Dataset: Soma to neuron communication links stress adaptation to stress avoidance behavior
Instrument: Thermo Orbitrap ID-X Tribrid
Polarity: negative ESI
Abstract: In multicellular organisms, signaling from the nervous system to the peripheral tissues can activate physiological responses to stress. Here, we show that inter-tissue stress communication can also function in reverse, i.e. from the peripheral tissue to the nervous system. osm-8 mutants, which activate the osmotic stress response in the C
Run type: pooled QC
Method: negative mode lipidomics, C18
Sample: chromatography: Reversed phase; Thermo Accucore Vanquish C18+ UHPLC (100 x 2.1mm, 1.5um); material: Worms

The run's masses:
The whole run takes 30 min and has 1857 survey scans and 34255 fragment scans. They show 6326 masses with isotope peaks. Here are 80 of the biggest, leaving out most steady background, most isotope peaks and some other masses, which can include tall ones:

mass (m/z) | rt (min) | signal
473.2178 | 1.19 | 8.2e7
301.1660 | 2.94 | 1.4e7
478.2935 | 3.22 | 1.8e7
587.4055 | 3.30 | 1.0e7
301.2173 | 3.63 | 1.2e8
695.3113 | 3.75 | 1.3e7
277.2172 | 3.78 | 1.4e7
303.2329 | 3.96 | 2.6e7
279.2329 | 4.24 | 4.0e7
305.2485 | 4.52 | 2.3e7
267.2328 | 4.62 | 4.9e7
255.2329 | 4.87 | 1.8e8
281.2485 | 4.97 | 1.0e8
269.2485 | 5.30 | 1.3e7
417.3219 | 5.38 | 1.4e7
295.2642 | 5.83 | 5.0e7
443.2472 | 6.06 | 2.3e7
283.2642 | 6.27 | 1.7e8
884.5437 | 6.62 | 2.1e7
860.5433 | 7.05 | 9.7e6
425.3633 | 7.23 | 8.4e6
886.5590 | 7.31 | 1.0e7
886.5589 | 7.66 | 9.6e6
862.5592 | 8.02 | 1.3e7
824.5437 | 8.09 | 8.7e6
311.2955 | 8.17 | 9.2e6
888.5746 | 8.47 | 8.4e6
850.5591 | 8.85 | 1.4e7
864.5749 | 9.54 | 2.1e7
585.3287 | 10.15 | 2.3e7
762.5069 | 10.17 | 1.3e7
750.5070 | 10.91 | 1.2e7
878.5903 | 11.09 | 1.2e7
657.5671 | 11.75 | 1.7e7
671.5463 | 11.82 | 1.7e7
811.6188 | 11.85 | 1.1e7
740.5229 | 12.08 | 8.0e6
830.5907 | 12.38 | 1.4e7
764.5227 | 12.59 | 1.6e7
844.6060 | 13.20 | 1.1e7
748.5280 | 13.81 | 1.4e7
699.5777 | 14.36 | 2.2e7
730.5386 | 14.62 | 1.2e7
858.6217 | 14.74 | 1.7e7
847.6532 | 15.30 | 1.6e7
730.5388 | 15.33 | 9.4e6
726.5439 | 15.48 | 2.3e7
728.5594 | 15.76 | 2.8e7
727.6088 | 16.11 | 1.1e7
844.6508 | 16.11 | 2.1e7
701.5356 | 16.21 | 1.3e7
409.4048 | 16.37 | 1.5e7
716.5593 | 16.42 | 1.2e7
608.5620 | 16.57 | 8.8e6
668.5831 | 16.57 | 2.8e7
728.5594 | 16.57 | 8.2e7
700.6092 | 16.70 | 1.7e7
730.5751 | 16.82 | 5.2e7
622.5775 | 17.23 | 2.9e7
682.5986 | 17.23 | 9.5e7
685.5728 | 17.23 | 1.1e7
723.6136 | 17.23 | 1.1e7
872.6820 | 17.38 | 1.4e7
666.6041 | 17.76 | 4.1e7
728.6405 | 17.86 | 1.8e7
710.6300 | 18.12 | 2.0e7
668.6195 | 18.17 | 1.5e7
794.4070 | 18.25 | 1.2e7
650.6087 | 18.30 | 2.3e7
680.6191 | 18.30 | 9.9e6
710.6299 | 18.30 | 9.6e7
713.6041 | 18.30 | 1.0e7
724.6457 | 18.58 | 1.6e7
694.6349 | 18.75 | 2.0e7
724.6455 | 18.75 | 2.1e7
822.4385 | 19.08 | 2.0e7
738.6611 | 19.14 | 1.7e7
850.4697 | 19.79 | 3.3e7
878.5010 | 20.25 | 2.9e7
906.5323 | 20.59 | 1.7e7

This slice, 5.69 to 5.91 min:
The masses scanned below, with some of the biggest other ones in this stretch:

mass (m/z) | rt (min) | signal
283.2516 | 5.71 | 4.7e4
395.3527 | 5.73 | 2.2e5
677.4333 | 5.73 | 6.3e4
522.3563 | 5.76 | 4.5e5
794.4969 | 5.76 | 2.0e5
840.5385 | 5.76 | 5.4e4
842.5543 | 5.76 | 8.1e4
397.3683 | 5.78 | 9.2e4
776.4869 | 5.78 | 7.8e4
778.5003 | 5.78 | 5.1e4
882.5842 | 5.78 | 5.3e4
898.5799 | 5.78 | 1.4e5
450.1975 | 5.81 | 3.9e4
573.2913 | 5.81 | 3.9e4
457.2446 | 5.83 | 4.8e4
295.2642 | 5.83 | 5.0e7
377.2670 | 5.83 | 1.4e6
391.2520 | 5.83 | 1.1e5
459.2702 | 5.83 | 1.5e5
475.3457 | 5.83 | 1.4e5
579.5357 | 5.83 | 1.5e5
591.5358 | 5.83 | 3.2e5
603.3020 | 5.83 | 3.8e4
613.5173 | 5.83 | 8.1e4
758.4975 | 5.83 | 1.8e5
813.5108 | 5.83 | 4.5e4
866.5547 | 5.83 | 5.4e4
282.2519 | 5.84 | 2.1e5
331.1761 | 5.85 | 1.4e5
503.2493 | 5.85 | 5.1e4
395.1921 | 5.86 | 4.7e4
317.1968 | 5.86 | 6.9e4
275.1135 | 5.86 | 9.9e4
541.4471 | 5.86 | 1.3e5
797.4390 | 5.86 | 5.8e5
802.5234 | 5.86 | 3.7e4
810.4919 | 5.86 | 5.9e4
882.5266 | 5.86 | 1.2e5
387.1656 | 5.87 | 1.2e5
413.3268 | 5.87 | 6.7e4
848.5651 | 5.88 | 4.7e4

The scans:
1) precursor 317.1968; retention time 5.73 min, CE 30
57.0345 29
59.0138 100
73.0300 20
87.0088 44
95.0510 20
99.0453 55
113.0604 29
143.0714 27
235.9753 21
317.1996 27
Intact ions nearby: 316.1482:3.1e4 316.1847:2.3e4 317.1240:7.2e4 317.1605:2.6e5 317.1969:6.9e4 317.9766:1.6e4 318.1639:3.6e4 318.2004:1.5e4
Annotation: Composition C16H29O6-; not identified further.
Peak assignments:
- 57.0345 C3H5O-
- 59.0138 C2H3O2-
- 73.0300 C3H5O2-
- 87.0088 C3H3O3-
- 95.0510 C6H7O-
- 99.0453 C5H7O2-
- 113.0604 C6H9O2-
- 143.0714 C7H11O3-
- 317.1996 precursor

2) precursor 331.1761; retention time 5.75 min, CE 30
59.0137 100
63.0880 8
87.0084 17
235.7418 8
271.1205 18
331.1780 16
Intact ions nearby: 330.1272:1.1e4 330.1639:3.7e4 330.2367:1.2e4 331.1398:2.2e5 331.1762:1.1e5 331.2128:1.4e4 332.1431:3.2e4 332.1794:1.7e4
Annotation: Composition C16H27O7-; not identified further.
Peak assignments:
- 59.0137 C2H3O2-
- 87.0084 C3H3O3-
- 331.1780 precursor

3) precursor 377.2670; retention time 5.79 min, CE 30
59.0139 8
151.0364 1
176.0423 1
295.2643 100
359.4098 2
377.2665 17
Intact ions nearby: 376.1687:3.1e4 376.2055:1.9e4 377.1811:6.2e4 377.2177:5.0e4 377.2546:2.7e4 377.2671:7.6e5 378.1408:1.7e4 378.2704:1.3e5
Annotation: Composition C21H38NaO4-; not identified further. Another ion of the same compound would help confirm this.
Peak assignments:
- 59.0139 C2H3O2-
- 295.2643 C19H35O2- (loss of C2H3NaO2)
- 377.2665 precursor

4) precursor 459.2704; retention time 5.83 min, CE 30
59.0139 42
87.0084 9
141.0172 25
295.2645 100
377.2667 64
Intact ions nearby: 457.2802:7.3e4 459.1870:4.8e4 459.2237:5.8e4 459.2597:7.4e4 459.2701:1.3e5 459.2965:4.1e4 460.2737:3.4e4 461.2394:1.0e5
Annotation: Ranked ion formulas (unconfirmed): C22H39N2O8- 0.54. Under C22H39N2O8-: assigned product ions: 377.2667 C18H37N2O6-, 295.2645 C19H35O2-, 87.0084 C3H3O3-, 59.0139 C2H3O2-. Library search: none. The spectrum may be mixed.

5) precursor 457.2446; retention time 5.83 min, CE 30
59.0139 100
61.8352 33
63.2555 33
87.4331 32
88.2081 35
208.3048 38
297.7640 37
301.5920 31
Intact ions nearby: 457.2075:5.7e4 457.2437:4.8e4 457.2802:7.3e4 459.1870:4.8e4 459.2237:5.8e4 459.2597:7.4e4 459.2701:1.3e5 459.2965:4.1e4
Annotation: Ion formula probably C23H37O9-. A better scan would help confirm this. Much of the strong signal is not assigned to this ion. The spectrum may be mixed.

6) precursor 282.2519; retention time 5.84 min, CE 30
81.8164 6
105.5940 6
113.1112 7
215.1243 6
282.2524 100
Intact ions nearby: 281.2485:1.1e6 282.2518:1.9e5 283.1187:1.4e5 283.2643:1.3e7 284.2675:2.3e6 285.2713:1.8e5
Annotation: Ion formula probably C18H33O2-. What was isolated is the M+1 isotope of that ion.

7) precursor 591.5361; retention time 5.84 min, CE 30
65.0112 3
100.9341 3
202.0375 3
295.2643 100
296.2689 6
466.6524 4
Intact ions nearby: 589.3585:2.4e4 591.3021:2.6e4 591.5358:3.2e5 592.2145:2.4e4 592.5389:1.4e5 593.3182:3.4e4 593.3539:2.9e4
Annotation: Ion formula probably C38H71O4-.
Peak assignments:
- 295.2643 C19H35O2-

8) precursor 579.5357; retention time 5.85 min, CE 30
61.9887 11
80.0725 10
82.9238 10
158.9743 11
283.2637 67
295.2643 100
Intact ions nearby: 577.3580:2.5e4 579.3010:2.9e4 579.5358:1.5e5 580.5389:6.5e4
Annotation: Composition C37H71O4-; not identified further.
Peak assignments:
- 283.2637 C18H35O2-
- 295.2643 C19H35O2-

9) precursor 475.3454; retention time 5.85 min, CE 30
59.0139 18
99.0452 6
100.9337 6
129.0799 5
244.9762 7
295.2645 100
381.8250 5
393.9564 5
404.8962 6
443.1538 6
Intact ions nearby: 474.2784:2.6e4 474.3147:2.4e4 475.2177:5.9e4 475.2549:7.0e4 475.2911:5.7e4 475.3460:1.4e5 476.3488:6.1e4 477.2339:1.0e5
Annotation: Ranked ion formulas (unconfirmed): C26H51O5S- 0.16. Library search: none. The spectrum may be mixed.

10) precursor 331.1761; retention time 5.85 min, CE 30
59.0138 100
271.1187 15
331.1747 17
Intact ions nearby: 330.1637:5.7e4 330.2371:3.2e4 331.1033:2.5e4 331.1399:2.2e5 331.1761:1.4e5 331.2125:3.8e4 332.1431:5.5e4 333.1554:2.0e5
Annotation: Composition C16H27O7-; not identified further. A better scan would help confirm this. The spectrum may be mixed.
Peak assignments:
- 59.0138 C2H3O2-
- 271.1187 C13H19O6- (loss of C3H8O)
- 331.1747 precursor

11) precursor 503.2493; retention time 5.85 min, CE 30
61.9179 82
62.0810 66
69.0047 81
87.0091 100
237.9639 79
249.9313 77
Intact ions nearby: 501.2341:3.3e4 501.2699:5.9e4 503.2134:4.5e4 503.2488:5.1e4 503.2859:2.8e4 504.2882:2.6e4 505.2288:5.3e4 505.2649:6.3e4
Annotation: Ion formula probably C24H39O11-. Another ion of the same compound would help confirm this. Much of the strong signal is not assigned to this ion. The spectrum may be mixed.

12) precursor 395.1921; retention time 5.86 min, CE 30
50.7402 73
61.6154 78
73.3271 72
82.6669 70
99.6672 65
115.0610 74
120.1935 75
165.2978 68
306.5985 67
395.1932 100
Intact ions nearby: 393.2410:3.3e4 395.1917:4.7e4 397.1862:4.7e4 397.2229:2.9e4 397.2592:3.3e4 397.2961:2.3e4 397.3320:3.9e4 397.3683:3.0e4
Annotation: Ion formula probably C17H31O10-. Another ion of the same compound would help confirm this. Much of the strong signal is not assigned to this ion.

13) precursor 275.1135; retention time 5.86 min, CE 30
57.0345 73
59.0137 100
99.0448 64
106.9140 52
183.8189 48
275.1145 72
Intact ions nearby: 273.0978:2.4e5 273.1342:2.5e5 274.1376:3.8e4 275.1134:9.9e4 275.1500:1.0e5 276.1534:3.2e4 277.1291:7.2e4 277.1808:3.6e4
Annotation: Ion formula probably C12H19O7-. The spectrum may be mixed.
Peak assignments:
- 57.0345 C3H5O-
- 59.0137 C2H3O2-
- 99.0448 C5H7O2-
- 275.1145 precursor

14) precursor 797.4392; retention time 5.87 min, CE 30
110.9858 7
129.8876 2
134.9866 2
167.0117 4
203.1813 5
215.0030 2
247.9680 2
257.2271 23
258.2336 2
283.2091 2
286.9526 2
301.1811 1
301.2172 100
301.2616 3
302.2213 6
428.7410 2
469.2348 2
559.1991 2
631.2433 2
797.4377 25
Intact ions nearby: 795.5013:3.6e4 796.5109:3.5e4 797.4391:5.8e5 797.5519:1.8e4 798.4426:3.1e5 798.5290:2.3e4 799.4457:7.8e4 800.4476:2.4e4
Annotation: Ion formula probably C45H66O10P-.
Peak assignments:
- 110.9858 CH4O4P-
- 167.0117 C4H8O5P-
- 203.1813 C15H23-
- 257.2271 C19H29-
- 301.2172 C20H29O2-
- 797.4377 precursor

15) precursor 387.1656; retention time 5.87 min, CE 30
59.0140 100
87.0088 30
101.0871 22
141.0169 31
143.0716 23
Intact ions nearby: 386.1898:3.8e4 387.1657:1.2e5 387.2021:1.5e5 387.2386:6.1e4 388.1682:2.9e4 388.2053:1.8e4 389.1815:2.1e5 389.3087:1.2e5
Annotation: Ion formula probably C18H27O9-. The spectrum may be mixed.
Peak assignments:
- 59.0140 C2H3O2-
- 87.0088 C3H3O3-
- 143.0716 C7H11O3-

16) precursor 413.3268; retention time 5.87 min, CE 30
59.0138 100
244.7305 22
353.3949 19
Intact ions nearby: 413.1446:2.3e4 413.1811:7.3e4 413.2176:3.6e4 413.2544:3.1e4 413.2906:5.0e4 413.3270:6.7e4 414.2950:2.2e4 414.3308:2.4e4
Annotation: Ion formula probably C24H45O5-. The spectrum may be mixed.
Peak assignments:
- 59.0138 C2H3O2-

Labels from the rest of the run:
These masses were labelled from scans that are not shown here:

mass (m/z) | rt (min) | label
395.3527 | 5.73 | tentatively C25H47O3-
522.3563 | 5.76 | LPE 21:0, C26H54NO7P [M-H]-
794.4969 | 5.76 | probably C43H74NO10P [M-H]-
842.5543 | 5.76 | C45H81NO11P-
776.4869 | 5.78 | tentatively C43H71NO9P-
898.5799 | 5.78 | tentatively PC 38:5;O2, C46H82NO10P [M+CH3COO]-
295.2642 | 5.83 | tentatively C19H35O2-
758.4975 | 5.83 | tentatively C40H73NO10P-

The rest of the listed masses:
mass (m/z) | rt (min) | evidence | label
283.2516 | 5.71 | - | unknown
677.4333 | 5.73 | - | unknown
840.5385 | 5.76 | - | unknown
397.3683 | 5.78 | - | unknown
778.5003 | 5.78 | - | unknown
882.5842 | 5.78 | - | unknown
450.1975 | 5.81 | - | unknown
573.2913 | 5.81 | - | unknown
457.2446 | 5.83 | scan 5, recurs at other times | tentatively C23H37O9- (the spectrum may be mixed) (perhaps background, or a peak's tail)
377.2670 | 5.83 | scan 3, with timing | probably [M-H+CH3COONa]- of the molecule that gives 295.2642 (tentatively C19H36O2)
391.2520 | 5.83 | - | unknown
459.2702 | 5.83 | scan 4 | unknown
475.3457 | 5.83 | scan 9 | unknown
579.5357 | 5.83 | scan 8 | C37H71O4-
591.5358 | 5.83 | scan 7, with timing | probably [2M-H]- of the molecule that gives 295.2642 (tentatively C19H36O2)
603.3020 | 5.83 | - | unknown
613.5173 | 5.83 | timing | probably [2M+Na-2H]- of the molecule that gives 295.2642 (tentatively C19H36O2)
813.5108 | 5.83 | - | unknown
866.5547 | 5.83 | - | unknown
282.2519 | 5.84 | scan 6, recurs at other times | perhaps an isotope peak of C18H33O2- (perhaps background, or a peak's tail)
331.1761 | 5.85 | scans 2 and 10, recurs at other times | C16H27O7- (perhaps background, or a peak's tail)
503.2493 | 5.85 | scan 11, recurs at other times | tentatively C24H39O11- (the spectrum may be mixed) (perhaps background, or a peak's tail)
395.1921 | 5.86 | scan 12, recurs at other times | tentatively C17H31O10- (the spectrum may be mixed) (perhaps background, or a peak's tail)
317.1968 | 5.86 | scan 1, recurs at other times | C16H29O6- (perhaps background, or a peak's tail)
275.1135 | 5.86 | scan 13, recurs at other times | tentatively C12H19O7- (the spectrum may be mixed) (perhaps background, or a peak's tail)
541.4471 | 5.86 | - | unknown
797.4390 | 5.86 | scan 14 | tentatively C45H66O10P-
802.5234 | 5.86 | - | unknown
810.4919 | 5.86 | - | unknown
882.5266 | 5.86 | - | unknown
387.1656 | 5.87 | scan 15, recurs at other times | tentatively C18H27O9- (the spectrum may be mixed) (perhaps background, or a peak's tail)
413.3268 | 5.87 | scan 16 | tentatively C24H45O5- (the spectrum may be mixed)
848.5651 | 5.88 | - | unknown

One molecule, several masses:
- At 5.83 min, 4 masses probably come from one molecule, C19H36O2: 295.2642 [M-H]-, 377.2670 [M-H+CH3COONa]-, 591.5358 [2M-H]- and 613.5173 [2M+Na-2H]-.